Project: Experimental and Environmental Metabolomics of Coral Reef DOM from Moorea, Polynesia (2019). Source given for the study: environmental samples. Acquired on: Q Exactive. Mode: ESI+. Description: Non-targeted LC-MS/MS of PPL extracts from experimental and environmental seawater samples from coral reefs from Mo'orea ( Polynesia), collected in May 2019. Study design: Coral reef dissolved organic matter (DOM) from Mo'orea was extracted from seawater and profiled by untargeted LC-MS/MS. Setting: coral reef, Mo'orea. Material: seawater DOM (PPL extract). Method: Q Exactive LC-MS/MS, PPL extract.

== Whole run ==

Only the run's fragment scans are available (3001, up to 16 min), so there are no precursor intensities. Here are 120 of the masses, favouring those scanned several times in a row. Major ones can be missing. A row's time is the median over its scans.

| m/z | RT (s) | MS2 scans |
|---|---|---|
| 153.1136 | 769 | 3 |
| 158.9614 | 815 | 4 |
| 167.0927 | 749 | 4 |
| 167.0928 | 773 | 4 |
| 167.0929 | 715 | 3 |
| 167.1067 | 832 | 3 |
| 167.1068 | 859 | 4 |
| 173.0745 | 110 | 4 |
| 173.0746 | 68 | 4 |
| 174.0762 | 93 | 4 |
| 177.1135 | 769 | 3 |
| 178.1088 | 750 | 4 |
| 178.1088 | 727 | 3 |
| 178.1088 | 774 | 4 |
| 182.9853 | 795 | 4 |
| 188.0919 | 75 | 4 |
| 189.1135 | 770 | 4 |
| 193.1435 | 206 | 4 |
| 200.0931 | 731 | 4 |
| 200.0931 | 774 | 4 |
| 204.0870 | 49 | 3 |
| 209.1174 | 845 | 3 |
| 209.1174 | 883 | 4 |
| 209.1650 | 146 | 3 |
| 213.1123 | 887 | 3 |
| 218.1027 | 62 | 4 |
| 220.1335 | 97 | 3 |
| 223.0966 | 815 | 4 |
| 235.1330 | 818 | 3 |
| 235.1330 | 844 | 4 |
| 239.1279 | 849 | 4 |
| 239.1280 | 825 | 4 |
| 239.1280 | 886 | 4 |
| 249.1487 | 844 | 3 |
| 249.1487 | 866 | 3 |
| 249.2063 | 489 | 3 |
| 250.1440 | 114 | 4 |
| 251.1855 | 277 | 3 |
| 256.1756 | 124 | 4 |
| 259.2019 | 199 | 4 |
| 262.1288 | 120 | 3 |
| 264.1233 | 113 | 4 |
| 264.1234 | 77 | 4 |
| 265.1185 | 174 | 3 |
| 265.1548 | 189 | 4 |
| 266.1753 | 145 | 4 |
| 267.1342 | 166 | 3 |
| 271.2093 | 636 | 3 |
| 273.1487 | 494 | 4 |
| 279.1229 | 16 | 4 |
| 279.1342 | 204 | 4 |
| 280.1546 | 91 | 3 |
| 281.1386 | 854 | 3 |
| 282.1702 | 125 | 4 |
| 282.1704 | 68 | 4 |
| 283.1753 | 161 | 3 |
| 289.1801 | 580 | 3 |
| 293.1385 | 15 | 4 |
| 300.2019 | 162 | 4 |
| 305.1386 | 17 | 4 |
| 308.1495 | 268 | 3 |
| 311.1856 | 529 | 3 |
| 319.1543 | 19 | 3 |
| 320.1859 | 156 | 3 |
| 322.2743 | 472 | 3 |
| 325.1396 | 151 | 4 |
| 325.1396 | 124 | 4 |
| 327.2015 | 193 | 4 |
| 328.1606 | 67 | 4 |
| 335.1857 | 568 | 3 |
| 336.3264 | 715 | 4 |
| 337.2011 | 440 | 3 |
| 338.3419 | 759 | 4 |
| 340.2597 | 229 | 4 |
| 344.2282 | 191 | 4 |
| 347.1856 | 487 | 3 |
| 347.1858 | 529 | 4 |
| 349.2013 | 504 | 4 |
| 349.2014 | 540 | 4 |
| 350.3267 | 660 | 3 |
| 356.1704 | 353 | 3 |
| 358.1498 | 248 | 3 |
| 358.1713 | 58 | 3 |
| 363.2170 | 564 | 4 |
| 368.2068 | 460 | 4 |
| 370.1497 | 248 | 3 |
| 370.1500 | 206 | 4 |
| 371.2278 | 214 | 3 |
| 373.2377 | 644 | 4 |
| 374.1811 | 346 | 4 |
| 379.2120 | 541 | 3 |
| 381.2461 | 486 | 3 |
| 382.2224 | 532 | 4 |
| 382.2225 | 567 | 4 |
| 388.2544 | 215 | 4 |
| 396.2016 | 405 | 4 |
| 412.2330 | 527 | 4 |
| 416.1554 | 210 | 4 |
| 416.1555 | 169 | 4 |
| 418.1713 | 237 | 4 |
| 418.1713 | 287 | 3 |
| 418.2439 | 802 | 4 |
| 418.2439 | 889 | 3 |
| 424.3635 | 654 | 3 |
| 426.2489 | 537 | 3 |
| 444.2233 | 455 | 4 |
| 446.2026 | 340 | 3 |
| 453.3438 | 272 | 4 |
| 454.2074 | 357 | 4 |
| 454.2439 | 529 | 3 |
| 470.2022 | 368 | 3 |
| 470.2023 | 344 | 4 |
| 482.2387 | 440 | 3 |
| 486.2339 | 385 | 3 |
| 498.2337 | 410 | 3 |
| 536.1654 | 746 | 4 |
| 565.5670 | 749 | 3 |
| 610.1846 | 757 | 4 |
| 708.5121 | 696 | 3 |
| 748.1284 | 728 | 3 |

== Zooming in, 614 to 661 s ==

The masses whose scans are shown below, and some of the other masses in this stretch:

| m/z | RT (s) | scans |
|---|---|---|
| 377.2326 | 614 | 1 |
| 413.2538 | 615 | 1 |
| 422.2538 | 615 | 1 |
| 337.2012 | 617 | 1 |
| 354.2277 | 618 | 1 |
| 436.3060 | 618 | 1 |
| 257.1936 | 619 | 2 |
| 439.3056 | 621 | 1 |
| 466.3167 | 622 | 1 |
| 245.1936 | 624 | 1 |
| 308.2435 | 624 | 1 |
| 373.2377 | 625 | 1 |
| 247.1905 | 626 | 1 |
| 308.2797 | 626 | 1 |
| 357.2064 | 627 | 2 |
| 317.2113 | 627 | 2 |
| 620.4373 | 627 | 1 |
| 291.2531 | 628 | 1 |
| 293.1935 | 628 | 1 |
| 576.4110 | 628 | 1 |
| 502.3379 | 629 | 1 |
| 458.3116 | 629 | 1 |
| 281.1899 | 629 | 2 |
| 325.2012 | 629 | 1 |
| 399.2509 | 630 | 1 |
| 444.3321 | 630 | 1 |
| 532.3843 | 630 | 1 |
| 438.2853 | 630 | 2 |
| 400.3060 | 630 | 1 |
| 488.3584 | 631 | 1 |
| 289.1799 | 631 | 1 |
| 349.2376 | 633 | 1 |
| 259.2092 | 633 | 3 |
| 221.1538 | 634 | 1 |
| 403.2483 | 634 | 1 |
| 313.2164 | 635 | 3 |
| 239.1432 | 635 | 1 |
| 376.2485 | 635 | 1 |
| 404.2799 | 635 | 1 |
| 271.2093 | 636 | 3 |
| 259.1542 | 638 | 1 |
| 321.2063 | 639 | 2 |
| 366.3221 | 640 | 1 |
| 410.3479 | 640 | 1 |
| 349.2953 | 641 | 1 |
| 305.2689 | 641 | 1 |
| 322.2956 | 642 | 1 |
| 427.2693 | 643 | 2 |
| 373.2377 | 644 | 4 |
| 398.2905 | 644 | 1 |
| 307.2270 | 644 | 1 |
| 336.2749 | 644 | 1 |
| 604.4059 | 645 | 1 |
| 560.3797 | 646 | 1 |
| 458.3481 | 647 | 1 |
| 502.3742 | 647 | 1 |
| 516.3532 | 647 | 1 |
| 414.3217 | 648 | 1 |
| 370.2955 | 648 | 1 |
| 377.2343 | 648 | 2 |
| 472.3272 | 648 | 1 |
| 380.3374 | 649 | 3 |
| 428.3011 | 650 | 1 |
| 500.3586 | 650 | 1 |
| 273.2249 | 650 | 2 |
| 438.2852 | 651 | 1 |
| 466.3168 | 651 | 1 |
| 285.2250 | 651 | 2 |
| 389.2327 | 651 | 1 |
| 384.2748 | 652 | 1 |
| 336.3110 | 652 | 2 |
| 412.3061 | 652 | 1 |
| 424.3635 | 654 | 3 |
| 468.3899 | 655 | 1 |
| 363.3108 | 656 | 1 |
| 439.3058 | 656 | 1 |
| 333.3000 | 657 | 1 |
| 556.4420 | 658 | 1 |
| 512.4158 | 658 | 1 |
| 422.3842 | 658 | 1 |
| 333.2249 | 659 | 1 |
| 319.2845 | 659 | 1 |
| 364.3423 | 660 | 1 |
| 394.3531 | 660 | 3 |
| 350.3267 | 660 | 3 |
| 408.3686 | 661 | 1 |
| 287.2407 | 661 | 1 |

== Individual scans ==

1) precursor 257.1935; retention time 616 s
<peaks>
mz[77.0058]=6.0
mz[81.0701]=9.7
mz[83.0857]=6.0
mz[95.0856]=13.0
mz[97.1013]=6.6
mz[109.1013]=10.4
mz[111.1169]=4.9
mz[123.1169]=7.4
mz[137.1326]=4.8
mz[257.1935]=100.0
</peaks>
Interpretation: Likely formula C15H28OS ([M+H]+, ion C15H29OS+). Estimated probability 0.90.
Fragment ions: 257.1935: C15H29OS+ (precursor); 137.1326: C10H17+; 123.1169: C9H15+; 111.1169: C8H15+; 109.1013: C8H13+; 97.1013: C7H13+; 95.0856: C7H11+; 83.0857: C6H11+; 81.0701: C6H9+; 77.0058: C2H5OS+

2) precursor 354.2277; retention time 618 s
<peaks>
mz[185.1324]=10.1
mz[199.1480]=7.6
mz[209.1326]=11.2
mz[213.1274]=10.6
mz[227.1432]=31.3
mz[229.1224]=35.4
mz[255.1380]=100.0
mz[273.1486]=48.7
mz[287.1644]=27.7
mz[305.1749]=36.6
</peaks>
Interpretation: Likely formula C19H28O5 ([M+NH4]+, ion C19H32NO5+). Estimated probability 0.99.
Fragment ions: 305.1749: C18H25O4+; 287.1644: C18H23O3+; 273.1486: C17H21O3+; 255.1380: C17H19O2+; 227.1432: C16H19O+; 209.1326: C16H17+; 185.1324: C14H17+

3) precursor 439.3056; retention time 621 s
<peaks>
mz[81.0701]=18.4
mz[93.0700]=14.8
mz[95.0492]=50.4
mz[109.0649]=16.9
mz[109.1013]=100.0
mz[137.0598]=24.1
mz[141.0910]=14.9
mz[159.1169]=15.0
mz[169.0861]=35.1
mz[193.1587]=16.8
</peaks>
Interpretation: Ion formula C25H43O6+; adduct and structure open. Estimated probability 0.99.
Fragment ions: 193.1587: C13H21O+; 169.0861: C9H13O3+; 159.1169: C12H15+; 141.0910: C8H13O2+; 137.0598: C8H9O2+; 109.1013: C8H13+; 109.0649: C7H9O+; 95.0492: C6H7O+; 93.0700: C7H9+; 81.0701: C6H9+

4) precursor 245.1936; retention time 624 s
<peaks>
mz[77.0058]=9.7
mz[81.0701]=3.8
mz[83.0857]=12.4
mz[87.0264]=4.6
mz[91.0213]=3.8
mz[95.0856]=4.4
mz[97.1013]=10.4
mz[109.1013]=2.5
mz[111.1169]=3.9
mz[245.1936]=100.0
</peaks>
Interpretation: Likely formula C14H28OS ([M+H]+, ion C14H29OS+). Estimated probability 0.90.
Fragment ions: 245.1936: C14H29OS+ (precursor); 111.1169: C8H15+; 109.1013: C8H13+; 97.1013: C7H13+; 95.0856: C7H11+; 91.0213: C3H7OS+; 87.0264: C4H7S+; 83.0857: C6H11+; 81.0701: C6H9+; 77.0058: C2H5OS+

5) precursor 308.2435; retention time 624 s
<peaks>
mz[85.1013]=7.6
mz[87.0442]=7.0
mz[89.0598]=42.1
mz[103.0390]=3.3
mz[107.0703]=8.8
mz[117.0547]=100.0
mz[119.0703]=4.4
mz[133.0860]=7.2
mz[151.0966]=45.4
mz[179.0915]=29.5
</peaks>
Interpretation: Ion formula C15H34NO5+; adduct and structure open. Estimated probability 0.99. Class: Carboxylic acids and derivatives.
Fragment ions: 179.0915: C7H15O5+; 151.0966: C6H15O4+; 119.0703: C5H11O3+; 117.0547: C5H9O3+; 107.0703: C4H11O3+; 89.0598: C4H9O2+; 87.0442: C4H7O2+; 85.1013: C6H13+

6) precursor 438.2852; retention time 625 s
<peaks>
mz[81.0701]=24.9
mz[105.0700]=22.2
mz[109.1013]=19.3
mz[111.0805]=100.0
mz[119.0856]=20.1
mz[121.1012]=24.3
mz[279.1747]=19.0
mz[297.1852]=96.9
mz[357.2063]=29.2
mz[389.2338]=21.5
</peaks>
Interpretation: Likely formula C24H36O6 ([M+NH4]+, ion C24H40NO6+). Estimated probability 0.99.
Fragment ions: 389.2338: C23H33O5+; 357.2063: C22H29O4+; 121.1012: C9H13+; 119.0856: C9H11+; 111.0805: C7H11O+; 109.1013: C8H13+; 105.0700: C8H9+; 81.0701: C6H9+

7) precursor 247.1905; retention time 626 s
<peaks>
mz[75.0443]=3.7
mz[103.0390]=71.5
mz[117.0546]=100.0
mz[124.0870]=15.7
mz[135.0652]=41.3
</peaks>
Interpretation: Likely formula C13H26O4 ([M+H]+, ion C13H27O4+). Estimated probability 0.93.
Fragment ions: 135.0652: C5H11O4+; 117.0546: C5H9O3+; 103.0390: C4H7O3+

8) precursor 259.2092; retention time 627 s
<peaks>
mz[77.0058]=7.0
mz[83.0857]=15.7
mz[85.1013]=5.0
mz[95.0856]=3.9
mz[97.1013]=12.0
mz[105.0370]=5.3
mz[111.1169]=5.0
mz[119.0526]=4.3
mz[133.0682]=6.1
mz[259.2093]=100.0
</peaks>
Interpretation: Likely formula C15H30OS ([M+H]+, ion C15H31OS+). Estimated probability 0.90.
Fragment ions: 259.2093: C15H31OS+ (precursor); 133.0682: C6H13OS+; 119.0526: C5H11OS+; 111.1169: C8H15+; 105.0370: C4H9OS+; 97.1013: C7H13+; 95.0856: C7H11+; 85.1013: C6H13+; 83.0857: C6H11+; 77.0058: C2H5OS+

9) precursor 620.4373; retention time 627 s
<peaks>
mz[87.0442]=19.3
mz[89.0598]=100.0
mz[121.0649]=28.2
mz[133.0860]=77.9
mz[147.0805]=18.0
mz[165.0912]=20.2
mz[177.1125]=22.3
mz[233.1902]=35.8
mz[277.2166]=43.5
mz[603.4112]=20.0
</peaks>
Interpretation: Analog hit: Nonoxynol-9 | CCCCCCCCCc1ccc(OCCOCCOCCOCCOCCOCCOCCOCCOCCO)cc1 | [M+NH4]+ | delta -14.0157 | -CH2. Likely C32H58O10, observed as [M+NH4]+. Probably one CH2 fewer (demethylated form or lower homolog); the site is not known. Treat the relationship as a lead only.
Fragment ions: 603.4112: C32H59O10+; 277.2166: C18H29O2+; 233.1902: C16H25O+; 177.1125: C8H17O4+; 165.0912: C10H13O2+; 147.0805: C10H11O+; 121.0649: C8H9O+; 89.0598: C4H9O2+; 87.0442: C4H7O2+

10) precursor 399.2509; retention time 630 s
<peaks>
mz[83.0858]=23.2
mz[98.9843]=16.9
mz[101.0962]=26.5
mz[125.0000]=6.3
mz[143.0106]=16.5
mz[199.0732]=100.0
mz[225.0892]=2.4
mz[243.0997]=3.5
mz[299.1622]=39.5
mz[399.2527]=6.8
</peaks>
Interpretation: C18H39O7P, seen as [M+H]+. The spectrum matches Tri(butoxyethyl)phosphate, CCCCOCCOP(=O)(OCCOCCCC)OCCOCCCC (MSI level 2).
Fragment ions: 399.2527: C18H40O7P+ (precursor); 299.1622: C12H28O6P+; 243.0997: C8H20O6P+; 225.0892: C8H18O5P+; 199.0732: C6H16O5P+; 143.0106: C2H8O5P+; 125.0000: C2H6O4P+; 101.0962: C6H13O+; 98.9843: H4O4P+; 83.0858: C6H11+

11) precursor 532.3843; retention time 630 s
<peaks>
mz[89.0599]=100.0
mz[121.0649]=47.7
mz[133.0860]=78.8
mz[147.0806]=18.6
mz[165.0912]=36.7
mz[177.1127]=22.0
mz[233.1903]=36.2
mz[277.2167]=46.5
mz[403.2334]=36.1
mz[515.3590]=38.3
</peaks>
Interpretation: Ion formula C28H54NO8+; adduct and structure open. Estimated probability 1.00.
Fragment ions: 515.3590: C28H51O8+; 403.2334: C20H35O8+; 277.2167: C18H29O2+; 233.1903: C16H25O+; 165.0912: C10H13O2+; 147.0806: C10H11O+; 121.0649: C8H9O+

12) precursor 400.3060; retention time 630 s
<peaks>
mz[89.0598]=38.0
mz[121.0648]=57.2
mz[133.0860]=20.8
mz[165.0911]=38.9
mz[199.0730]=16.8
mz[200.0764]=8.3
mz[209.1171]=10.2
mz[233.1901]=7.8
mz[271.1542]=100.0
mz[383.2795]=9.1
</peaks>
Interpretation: [M+NH4]+ of C22H38O5; a weak lead is Triton X-45(n=4), CC(C)(C)CC(C)(C)c1ccc(OCCOCCOCCOCCO)cc1 or something close to it. Estimated probability 0.51.
Possible structures for C22H38O5 [M+NH4]+ (probability): Triton X-45(n=4), CC(C)(C)CC(C)(C)c1ccc(OCCOCCOCCOCCO)cc1 0.35; something else 0.65
Fragment ions: 383.2795: C22H39O5+; 271.1542: C14H23O5+; 209.1171: C12H17O3+; 165.0911: C10H13O2+; 121.0648: C8H9O+

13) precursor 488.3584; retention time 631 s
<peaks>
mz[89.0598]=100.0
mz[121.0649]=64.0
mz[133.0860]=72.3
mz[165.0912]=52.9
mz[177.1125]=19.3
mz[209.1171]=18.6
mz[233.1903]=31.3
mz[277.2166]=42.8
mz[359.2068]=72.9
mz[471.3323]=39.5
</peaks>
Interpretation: Tentatively CC(C)(C)CC(C)(C)c1ccc(OCCOCCOCCOCCOCCOCCO)cc1 (C26H46O7, [M+NH4]+). Estimated probability 0.52.
Possible structures for C26H46O7 [M+NH4]+ (probability): CC(C)(C)CC(C)(C)c1ccc(OCCOCCOCCOCCOCCOCCO)cc1 0.52; something else 0.48
Fragment ions: 471.3323: C26H47O7+; 359.2068: C18H31O7+; 233.1903: C16H25O+; 209.1171: C12H17O3+; 165.0912: C10H13O2+; 121.0649: C8H9O+

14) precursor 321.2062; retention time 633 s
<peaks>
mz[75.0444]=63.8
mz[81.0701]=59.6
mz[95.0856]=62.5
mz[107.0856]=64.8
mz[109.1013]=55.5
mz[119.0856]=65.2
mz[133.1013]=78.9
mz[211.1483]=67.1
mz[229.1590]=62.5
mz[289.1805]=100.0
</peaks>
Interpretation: Ion formula C19H29O4+; adduct and structure open. Estimated probability 1.00.
Possible structures for C19H28O4 [M+H]+ (probability): C=C1CCC(C)C(C)(CCC(=O)OC)CC=CC=C1C(=O)OC 0.13; something else 0.87
Fragment ions: 289.1805: C18H25O3+; 229.1590: C16H21O+; 211.1483: C16H19+; 119.0856: C9H11+; 109.1013: C8H13+; 107.0856: C8H11+; 95.0856: C7H11+; 81.0701: C6H9+; 75.0444: C3H7O2+

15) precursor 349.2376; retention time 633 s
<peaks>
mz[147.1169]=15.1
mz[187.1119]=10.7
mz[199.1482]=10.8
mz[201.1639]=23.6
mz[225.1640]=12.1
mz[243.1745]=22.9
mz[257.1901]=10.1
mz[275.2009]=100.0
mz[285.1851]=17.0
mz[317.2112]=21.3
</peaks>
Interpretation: Ion formula C21H33O4+; adduct and structure open. Estimated probability 1.00.
Fragment ions: 317.2112: C20H29O3+; 285.1851: C19H25O2+; 275.2009: C18H27O2+; 257.1901: C18H25O+; 243.1745: C17H23O+; 201.1639: C15H21+; 199.1482: C15H19+; 187.1119: C13H15O+; 147.1169: C11H15+

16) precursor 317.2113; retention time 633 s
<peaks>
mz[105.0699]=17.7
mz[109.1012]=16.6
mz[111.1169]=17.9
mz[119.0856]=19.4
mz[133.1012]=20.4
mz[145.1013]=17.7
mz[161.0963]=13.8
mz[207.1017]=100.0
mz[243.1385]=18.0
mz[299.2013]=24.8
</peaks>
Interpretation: Ion formula C20H29O3+; adduct and structure open. Estimated probability 1.00.
Fragment ions: 299.2013: C20H27O2+; 243.1385: C16H19O2+; 207.1017: C12H15O3+; 161.0963: C11H13O+; 119.0856: C9H11+; 111.1169: C8H15+; 109.1012: C8H13+; 105.0699: C8H9+

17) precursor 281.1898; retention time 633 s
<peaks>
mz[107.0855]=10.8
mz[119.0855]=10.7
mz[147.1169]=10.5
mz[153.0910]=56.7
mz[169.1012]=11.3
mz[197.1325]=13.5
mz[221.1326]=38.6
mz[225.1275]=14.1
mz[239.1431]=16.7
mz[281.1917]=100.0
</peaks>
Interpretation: Ion formula C20H25O+; adduct and structure open. Estimated probability 1.00.
Fragment ions: 281.1917: C20H25O+ (precursor); 239.1431: C17H19O+; 225.1275: C16H17O+; 221.1326: C17H17+; 197.1325: C15H17+; 169.1012: C13H13+; 147.1169: C11H15+; 119.0855: C9H11+; 107.0855: C8H11+

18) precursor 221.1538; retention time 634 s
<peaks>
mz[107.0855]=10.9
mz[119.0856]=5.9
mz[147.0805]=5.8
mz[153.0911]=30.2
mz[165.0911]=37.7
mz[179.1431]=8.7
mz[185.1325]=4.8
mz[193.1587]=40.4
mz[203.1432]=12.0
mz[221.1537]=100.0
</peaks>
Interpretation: Ion formula C14H21O2+; adduct and structure open. Estimated probability 1.00.
Fragment ions: 221.1537: C14H21O2+ (precursor); 203.1432: C14H19O+; 193.1587: C13H21O+; 185.1325: C14H17+; 179.1431: C12H19O+; 165.0911: C10H13O2+; 153.0911: C9H13O2+; 147.0805: C10H11O+; 119.0856: C9H11+; 107.0855: C8H11+

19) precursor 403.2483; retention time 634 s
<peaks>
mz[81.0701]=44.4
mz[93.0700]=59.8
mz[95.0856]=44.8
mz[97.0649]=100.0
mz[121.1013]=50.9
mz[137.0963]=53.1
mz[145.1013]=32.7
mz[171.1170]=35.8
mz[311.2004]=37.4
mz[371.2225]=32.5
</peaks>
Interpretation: Likely formula C24H34O5 ([M+H]+, ion C24H35O5+). Estimated probability 0.79.
Fragment ions: 371.2225: C23H31O4+; 311.2004: C21H27O2+; 171.1170: C13H15+; 137.0963: C9H13O+; 121.1013: C9H13+; 97.0649: C6H9O+; 95.0856: C7H11+; 93.0700: C7H9+; 81.0701: C6H9+

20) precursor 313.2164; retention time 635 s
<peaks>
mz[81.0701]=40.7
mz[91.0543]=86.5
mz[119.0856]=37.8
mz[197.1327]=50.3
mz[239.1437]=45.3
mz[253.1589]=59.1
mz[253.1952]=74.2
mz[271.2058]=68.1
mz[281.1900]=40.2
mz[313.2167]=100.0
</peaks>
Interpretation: Ion formula C21H29O2+; adduct and structure open. Estimated probability 1.00.
Fragment ions: 313.2167: C21H29O2+ (precursor); 281.1900: C20H25O+; 271.2058: C19H27O+; 253.1952: C19H25+; 253.1589: C18H21O+; 239.1437: C17H19O+; 197.1327: C15H17+; 119.0856: C9H11+; 91.0543: C7H7+; 81.0701: C6H9+

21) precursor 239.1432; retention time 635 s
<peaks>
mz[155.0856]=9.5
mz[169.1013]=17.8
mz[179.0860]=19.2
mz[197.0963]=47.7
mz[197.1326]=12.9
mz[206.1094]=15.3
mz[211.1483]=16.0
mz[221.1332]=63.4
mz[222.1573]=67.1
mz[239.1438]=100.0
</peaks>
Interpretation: Ion formula C17H19O+; adduct and structure open. Estimated probability 0.96.
Fragment ions: 239.1438: C17H19O+ (precursor); 221.1332: C17H17+; 211.1483: C16H19+; 206.1094: C16H14+•; 197.1326: C15H17+; 197.0963: C14H13O+; 179.0860: C14H11+; 169.1013: C13H13+; 155.0856: C12H11+

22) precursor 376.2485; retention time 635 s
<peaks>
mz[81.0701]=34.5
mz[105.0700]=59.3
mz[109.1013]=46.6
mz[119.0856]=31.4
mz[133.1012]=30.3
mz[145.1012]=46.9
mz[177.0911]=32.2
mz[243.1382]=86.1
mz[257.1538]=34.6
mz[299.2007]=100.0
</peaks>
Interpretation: Ion formula C22H34NO4+; adduct and structure open. Estimated probability 1.00.
Fragment ions: 299.2007: C20H27O2+; 257.1538: C17H21O2+; 243.1382: C16H19O2+; 177.0911: C11H13O2+; 119.0856: C9H11+; 109.1013: C8H13+; 105.0700: C8H9+; 81.0701: C6H9+

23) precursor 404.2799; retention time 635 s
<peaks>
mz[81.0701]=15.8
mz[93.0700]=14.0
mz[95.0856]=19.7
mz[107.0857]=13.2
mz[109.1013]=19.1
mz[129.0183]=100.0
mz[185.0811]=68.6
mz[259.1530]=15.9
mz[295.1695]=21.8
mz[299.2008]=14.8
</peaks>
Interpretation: Likely formula C24H34O4 ([M+NH4]+, ion C24H38NO4+). A better scan would help confirm this. Estimated probability 0.78.
Fragment ions: 299.2008: C20H27O2+; 185.0811: C9H13O4+; 129.0183: C5H5O4+; 109.1013: C8H13+; 107.0857: C8H11+; 95.0856: C7H11+; 93.0700: C7H9+; 81.0701: C6H9+

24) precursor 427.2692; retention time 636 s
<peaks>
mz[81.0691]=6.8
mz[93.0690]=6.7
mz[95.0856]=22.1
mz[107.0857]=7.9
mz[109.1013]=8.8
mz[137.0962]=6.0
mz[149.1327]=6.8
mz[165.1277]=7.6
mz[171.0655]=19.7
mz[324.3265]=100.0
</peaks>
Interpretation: Ion formula C23H39O7+; adduct and structure open. A better scan would help confirm this. Some main peaks are unassigned, so the spectrum may be mixed.

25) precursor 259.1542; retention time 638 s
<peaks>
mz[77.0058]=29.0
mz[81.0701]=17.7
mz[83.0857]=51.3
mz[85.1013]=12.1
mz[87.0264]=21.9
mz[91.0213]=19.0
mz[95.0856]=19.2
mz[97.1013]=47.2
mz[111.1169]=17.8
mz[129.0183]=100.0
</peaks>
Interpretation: Likely formula C13H22O5 ([M+H]+, ion C13H23O5+). Estimated probability 0.98.
Fragment ions: 129.0183: C5H5O4+; 111.1169: C8H15+; 97.1013: C7H13+; 95.0856: C7H11+; 85.1013: C6H13+; 83.0857: C6H11+; 81.0701: C6H9+

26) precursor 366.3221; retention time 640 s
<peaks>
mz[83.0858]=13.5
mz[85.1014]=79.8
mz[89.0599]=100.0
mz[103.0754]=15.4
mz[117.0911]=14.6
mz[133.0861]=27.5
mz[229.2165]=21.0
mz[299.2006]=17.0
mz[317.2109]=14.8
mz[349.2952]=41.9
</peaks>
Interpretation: Neutral losses: NH3 to 349.2952. Low-mass fragments fit 117.0911 C6H13O2+, 103.0754 C5H11O2+, 89.0599 C4H9O2+, 85.1014 C6H13+, 83.0858 C6H11+. Often a marker: 89.0599 (polyethylene glycol unit); isomers are possible. Formula: undetermined. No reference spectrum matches.

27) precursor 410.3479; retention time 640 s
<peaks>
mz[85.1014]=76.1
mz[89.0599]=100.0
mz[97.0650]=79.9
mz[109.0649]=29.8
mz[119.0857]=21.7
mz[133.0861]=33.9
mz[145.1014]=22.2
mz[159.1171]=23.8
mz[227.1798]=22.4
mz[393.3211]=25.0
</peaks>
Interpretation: Likely formula C21H44O6 ([M+NH4]+, ion C21H48NO6+). Estimated probability 0.97.
Possible structures for C21H44O6 [M+NH4]+ (probability): 2-[2-[2-[2-(2-undecoxyethoxy)ethoxy]ethoxy]ethoxy]ethanol, CCCCCCCCCCCOCCOCCOCCOCCOCCO 0.11; something else 0.89
Fragment ions: 393.3211: C21H45O6+; 159.1171: C12H15+; 119.0857: C9H11+; 109.0649: C7H9O+; 97.0650: C6H9O+; 85.1014: C6H13+

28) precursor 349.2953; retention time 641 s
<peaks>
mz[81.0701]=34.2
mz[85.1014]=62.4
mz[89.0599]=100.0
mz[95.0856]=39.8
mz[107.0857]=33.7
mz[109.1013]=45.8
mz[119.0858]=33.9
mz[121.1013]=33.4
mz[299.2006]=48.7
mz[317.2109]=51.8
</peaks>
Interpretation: Likely formula C19H40O5 ([M+H]+, ion C19H41O5+). A better scan would help confirm this. Estimated probability 0.92.
Fragment ions: 121.1013: C9H13+; 119.0858: C9H11+; 109.1013: C8H13+; 107.0857: C8H11+; 95.0856: C7H11+; 85.1014: C6H13+; 81.0701: C6H9+

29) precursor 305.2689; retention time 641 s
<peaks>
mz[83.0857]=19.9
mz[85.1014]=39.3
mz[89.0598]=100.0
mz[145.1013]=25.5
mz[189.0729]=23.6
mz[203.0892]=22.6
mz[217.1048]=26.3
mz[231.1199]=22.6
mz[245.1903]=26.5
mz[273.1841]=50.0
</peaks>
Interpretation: Ion formula C17H37O4+; adduct and structure open. A better scan would help confirm this.

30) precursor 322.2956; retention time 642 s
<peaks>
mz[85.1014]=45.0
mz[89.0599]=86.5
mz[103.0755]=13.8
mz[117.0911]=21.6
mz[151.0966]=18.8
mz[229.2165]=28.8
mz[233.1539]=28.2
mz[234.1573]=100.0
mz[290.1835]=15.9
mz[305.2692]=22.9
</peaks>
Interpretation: Likely formula C17H36O4 ([M+NH4]+, ion C17H40NO4+). Estimated probability 0.89.
Fragment ions: 305.2692: C17H37O4+; 229.2165: C14H29O2+; 151.0966: C6H15O4+; 117.0911: C6H13O2+; 103.0755: C5H11O2+; 85.1014: C6H13+

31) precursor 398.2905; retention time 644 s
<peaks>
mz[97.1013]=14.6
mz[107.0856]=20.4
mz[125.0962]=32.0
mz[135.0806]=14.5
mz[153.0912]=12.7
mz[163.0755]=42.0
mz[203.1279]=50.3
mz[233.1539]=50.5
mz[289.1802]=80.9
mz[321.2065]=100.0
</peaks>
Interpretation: Ion formula probably C22H40NO5+. Estimated probability 0.64.
Fragment ions: 321.2065: C19H29O4+; 203.1279: C10H19O4+; 163.0755: C10H11O2+; 153.0912: C9H13O2+; 135.0806: C9H11O+; 125.0962: C8H13O+; 107.0856: C8H11+; 97.1013: C7H13+

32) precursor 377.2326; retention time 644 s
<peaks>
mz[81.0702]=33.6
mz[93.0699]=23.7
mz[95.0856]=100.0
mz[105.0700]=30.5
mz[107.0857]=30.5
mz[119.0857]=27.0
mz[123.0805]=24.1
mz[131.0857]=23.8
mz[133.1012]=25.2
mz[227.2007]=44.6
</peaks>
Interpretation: Ion formula C22H33O5+; adduct and structure open. Estimated probability 1.00.
Fragment ions: 227.2007: C14H27O2+; 131.0857: C10H11+; 123.0805: C8H11O+; 119.0857: C9H11+; 107.0857: C8H11+; 105.0700: C8H9+; 95.0856: C7H11+; 93.0699: C7H9+; 81.0702: C6H9+

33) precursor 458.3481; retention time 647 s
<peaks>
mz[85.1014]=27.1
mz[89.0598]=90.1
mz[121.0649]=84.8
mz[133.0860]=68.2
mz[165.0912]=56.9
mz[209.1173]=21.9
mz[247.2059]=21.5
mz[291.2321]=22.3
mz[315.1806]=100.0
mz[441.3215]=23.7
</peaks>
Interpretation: Likely formula C25H44O6 ([M+NH4]+, ion C25H48NO6+). Estimated probability 1.00. Class: Benzene and substituted derivatives.
Possible structures for C25H44O6 [M+NH4]+ (probability): CCCCCCC(C)(C)c1ccc(OCCOCCOCCOCCOCCO)cc1 0.28; CCCCCCCCCc1ccc(OCCOCCOCCOCCOCCO)cc1 0.14; something else 0.58
Fragment ions: 441.3215: C25H45O6+; 315.1806: C16H27O6+; 247.2059: C17H27O+; 209.1173: C12H17O3+; 165.0912: C10H13O2+; 121.0649: C8H9O+; 85.1014: C6H13+

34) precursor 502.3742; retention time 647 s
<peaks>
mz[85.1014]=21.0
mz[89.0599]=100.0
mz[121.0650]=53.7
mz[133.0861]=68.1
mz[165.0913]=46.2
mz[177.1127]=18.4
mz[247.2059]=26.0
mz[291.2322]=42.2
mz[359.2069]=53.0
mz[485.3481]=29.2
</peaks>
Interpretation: Likely formula C27H48O7 ([M+NH4]+, ion C27H52NO7+). Estimated probability 0.99.
Possible structures for C27H48O7 [M+NH4]+ (probability): CCCCCCC(C)(C)c1ccc(OCCOCCOCCOCCOCCOCCO)cc1 0.21; CCCCCCCCCc1ccc(OCCOCCOCCOCCOCCOCCO)cc1 0.14; something else 0.65
Fragment ions: 485.3481: C27H49O7+; 359.2069: C18H31O7+; 247.2059: C17H27O+; 165.0913: C10H13O2+; 121.0650: C8H9O+; 85.1014: C6H13+

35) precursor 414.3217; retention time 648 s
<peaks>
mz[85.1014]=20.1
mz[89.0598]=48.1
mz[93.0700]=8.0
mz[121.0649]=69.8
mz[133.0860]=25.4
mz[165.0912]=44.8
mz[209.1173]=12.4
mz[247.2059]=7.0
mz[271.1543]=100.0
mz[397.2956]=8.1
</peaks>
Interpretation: Likely formula C23H40O5 ([M+NH4]+, ion C23H44NO5+). Estimated probability 1.00.
Fragment ions: 397.2956: C23H41O5+; 271.1543: C14H23O5+; 209.1173: C12H17O3+; 165.0912: C10H13O2+; 121.0649: C8H9O+; 93.0700: C7H9+; 85.1014: C6H13+

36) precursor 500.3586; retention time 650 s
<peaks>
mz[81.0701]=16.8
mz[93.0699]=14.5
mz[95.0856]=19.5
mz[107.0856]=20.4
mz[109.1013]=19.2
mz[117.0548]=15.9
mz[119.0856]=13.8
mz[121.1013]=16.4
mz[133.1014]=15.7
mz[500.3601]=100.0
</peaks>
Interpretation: Likely formula C27H46O7 ([M+NH4]+, ion C27H50NO7+). Estimated probability 0.90.
Fragment ions: 500.3601: C27H50NO7+ (precursor); 121.1013: C9H13+; 119.0856: C9H11+; 117.0548: C5H9O3+; 109.1013: C8H13+; 107.0856: C8H11+; 95.0856: C7H11+; 93.0699: C7H9+; 81.0701: C6H9+

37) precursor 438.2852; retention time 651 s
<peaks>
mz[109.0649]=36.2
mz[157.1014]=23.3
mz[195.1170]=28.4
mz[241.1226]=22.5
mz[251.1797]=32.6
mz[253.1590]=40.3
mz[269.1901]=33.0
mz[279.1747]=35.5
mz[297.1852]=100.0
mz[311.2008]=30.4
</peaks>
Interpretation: Likely formula C24H36O6 ([M+NH4]+, ion C24H40NO6+). Estimated probability 0.99.
Fragment ions: 311.2008: C21H27O2+; 195.1170: C15H15+; 157.1014: C12H13+; 109.0649: C7H9O+

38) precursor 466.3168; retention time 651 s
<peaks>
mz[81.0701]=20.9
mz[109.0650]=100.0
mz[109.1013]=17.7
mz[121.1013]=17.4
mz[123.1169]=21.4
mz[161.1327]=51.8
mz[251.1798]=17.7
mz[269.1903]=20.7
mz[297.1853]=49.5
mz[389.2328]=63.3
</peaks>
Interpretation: Likely formula C26H40O6 ([M+NH4]+, ion C26H44NO6+). Estimated probability 0.94.
Fragment ions: 389.2328: C23H33O5+; 251.1798: C19H23+; 161.1327: C12H17+; 123.1169: C9H15+; 121.1013: C9H13+; 109.1013: C8H13+; 109.0650: C7H9O+; 81.0701: C6H9+

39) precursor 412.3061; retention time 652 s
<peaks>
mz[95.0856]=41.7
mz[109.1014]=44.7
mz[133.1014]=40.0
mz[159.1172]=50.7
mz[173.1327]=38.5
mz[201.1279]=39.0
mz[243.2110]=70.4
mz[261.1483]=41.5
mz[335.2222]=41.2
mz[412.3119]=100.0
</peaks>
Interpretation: Ion formula C23H42NO5+; adduct and structure open. Estimated probability 0.97.
Fragment ions: 335.2222: C20H31O4+; 201.1279: C14H17O+; 173.1327: C13H17+; 159.1172: C12H15+; 109.1014: C8H13+; 95.0856: C7H11+

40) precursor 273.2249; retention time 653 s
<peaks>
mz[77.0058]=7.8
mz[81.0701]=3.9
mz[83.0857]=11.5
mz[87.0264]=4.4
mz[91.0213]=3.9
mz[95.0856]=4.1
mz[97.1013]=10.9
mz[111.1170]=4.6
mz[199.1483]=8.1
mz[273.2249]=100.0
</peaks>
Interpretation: Likely formula C16H32OS ([M+H]+, ion C16H33OS+). Estimated probability 0.88.
Fragment ions: 273.2249: C16H33OS+ (precursor); 111.1170: C8H15+; 97.1013: C7H13+; 95.0856: C7H11+; 91.0213: C3H7OS+; 87.0264: C4H7S+; 83.0857: C6H11+; 81.0701: C6H9+; 77.0058: C2H5OS+

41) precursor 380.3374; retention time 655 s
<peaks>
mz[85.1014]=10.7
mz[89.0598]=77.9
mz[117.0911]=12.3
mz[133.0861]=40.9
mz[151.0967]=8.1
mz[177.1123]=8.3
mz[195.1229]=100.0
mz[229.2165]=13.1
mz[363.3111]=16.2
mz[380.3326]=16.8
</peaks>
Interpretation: Likely 3,6,9,12-Tetraoxatetracosan-1-ol, CCCCCCCCCCCCOCCOCCOCCOCCO or a close isomer (C20H42O5, [M+NH4]+). Estimated probability 0.80.
Fragment ions: 363.3111: C20H43O5+; 195.1229: C8H19O5+; 151.0967: C6H15O4+; 117.0911: C6H13O2+; 85.1014: C6H13+

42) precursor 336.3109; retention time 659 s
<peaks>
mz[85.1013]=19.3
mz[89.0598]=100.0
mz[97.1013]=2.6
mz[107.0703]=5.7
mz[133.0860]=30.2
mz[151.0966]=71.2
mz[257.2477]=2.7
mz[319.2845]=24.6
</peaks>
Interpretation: Likely Triethylene Glycol Monododecyl Ether, CCCCCCCCCCCCOCCOCCOCCO or a close isomer (C18H38O4, [M+NH4]+). Estimated probability 0.72.
Fragment ions: 319.2845: C18H39O4+; 151.0966: C6H15O4+; 107.0703: C4H11O3+; 85.1013: C6H13+

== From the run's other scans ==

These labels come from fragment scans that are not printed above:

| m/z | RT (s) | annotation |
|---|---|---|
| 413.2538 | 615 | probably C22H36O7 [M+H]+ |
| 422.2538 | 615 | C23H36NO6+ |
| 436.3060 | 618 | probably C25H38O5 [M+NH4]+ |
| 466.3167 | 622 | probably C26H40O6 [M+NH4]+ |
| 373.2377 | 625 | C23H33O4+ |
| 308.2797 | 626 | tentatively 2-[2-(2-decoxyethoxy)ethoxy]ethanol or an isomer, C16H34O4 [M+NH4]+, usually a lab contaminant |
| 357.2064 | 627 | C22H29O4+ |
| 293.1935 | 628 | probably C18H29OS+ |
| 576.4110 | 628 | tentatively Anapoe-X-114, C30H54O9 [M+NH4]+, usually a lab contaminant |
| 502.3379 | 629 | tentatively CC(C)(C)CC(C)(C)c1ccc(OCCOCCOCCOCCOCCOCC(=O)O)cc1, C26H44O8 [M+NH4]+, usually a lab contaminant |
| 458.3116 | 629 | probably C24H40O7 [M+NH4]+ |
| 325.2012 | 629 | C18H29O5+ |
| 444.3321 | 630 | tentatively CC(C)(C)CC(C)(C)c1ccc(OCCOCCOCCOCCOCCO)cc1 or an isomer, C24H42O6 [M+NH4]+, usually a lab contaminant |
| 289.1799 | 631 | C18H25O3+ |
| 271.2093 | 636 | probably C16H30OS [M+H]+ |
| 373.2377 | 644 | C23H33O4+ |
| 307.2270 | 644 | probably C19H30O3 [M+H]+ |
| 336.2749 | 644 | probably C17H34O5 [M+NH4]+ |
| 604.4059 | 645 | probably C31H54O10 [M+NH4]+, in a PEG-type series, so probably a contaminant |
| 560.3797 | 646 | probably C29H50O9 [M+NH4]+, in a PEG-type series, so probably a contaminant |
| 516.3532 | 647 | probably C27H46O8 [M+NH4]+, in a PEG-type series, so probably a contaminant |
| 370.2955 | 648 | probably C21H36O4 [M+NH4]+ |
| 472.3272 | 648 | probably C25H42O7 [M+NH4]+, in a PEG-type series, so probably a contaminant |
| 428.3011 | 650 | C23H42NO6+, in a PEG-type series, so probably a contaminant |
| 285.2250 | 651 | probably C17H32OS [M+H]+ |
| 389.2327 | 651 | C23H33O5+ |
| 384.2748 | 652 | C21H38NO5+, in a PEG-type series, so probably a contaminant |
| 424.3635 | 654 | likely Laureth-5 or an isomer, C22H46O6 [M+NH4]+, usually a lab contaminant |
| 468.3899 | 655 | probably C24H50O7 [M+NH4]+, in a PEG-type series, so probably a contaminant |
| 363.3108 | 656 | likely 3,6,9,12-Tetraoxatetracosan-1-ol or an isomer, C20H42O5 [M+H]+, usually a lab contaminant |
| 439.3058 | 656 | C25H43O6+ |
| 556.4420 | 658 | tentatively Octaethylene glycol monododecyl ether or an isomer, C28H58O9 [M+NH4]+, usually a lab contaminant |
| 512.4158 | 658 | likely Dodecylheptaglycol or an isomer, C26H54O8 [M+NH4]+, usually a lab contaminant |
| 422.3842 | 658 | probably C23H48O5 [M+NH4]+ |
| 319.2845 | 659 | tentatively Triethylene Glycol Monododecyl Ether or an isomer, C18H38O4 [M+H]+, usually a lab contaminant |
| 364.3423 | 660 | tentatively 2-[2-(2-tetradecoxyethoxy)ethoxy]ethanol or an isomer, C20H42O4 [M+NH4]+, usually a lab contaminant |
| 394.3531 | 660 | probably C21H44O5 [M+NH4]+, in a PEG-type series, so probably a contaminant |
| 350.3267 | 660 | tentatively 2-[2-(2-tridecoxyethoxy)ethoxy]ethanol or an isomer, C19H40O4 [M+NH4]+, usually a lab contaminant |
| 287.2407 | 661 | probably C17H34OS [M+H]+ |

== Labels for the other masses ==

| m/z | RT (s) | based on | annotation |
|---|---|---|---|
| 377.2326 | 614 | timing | probably [M+H-2H2O]+ of the molecule that gives 413.2538 (C22H36O7) |
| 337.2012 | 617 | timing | probably [M+H]+ of the molecule that gives 354.2277 (C19H28O5) |
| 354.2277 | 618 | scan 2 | probably C19H28O5 [M+NH4]+ |
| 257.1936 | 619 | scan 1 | probably C15H28OS [M+H]+ |
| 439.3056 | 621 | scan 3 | C25H43O6+ |
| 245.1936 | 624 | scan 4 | probably C14H28OS [M+H]+ |
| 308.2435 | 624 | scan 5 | C15H34NO5+ |
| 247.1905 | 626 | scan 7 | probably C13H26O4 [M+H]+ |
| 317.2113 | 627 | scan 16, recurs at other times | C20H29O3+ (perhaps background, or a peak's tail) |
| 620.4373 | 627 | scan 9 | probably C32H58O10 [M+NH4]+, in a PEG-type series, so probably a contaminant |
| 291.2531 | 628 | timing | probably [M+H]+ of the molecule that gives 308.2797 (tentatively 2-[2-(2-decoxyethoxy)ethoxy]ethanol or an isomer), usually a lab contaminant |
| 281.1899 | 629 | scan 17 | C20H25O+ |
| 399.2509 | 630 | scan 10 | putatively Tri(butoxyethyl)phosphate, C18H39O7P [M+H]+, usually a lab contaminant |
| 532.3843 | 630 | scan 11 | C28H54NO8+, in a PEG-type series, so probably a contaminant |
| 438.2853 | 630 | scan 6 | probably C24H36O6 [M+NH4]+ |
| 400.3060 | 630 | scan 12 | tentatively Triton X-45(n=4) or an isomer, C22H38O5 [M+NH4]+, usually a lab contaminant |
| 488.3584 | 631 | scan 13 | tentatively CC(C)(C)CC(C)(C)c1ccc(OCCOCCOCCOCCOCCOCCO)cc1, C26H46O7 [M+NH4]+, usually a lab contaminant |
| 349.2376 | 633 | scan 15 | C21H33O4+ |
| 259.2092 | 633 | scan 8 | probably C15H30OS [M+H]+ |
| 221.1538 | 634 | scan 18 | C14H21O2+ |
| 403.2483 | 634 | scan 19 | probably C24H34O5 [M+H]+ |
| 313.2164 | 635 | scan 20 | C21H29O2+ |
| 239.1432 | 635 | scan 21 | C17H19O+ |
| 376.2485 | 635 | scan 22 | C22H34NO4+ |
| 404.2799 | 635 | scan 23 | probably C24H34O4 [M+NH4]+ |
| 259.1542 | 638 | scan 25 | probably C13H22O5 [M+H]+ |
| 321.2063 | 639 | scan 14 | C19H29O4+ |
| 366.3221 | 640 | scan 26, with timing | probably [M+NH4]+ of the molecule that gives 349.2953 (C19H40O5) |
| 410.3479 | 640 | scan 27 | probably C21H44O6 [M+NH4]+ |
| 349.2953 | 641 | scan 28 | probably C19H40O5 [M+H]+ |
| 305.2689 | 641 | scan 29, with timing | probably [M+H]+ of the molecule that gives 322.2956 (C17H36O4) |
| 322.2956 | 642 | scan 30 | probably C17H36O4 [M+NH4]+ |
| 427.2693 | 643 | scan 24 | probably C23H39O7+ (the spectrum may be mixed) |
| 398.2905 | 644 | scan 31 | tentatively C22H40NO5+ |
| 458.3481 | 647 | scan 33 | probably C25H44O6 [M+NH4]+ |
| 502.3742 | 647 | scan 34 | probably C27H48O7 [M+NH4]+ |
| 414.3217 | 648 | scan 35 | probably C23H40O5 [M+NH4]+ |
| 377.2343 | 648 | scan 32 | C22H33O5+ |
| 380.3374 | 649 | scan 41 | likely 3,6,9,12-Tetraoxatetracosan-1-ol or an isomer, C20H42O5 [M+NH4]+, usually a lab contaminant |
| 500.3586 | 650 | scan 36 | probably C27H46O7 [M+NH4]+ |
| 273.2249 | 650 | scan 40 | probably C16H32OS [M+H]+ |
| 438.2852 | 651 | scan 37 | probably C24H36O6 [M+NH4]+ |
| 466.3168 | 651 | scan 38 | probably C26H40O6 [M+NH4]+ |
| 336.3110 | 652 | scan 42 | likely Triethylene Glycol Monododecyl Ether or an isomer, C18H38O4 [M+NH4]+, usually a lab contaminant |
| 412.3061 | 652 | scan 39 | C23H42NO5+ |
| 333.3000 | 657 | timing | probably [M+H]+ of the molecule that gives 350.3267 (tentatively 2-[2-(2-tridecoxyethoxy)ethoxy]ethanol or an isomer), usually a lab contaminant |
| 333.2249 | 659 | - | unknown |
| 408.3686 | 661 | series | probably an ethoxylated polymer, in a series with steps of C2H4O |

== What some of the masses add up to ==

- At 615 s, 2 masses probably come from one molecule, C22H36O7: 413.2538 [M+H]+ and 377.2326 [M+H-2H2O]+.
- At 618 s, 2 masses probably come from one molecule, C19H28O5: 354.2277 [M+NH4]+ and 337.2012 [M+H]+.
- At 626 s, 2 masses probably come from one molecule, tentatively 2-[2-(2-decoxyethoxy)ethoxy]ethanol or an isomer (C16H34O4), usually a lab contaminant: 308.2797 [M+NH4]+ and 291.2531 [M+H]+.
- At 641 s, 2 masses probably come from one molecule, C19H40O5: 349.2953 [M+H]+ and 366.3221 [M+NH4]+.
- At 642 s, 2 masses probably come from one molecule, C17H36O4: 322.2956 [M+NH4]+ and 305.2689 [M+H]+.
- At 660 s, 2 masses probably come from one molecule, tentatively 2-[2-(2-tridecoxyethoxy)ethoxy]ethanol or an isomer (C19H40O4), usually a lab contaminant: 350.3267 [M+NH4]+ and 333.3000 [M+H]+.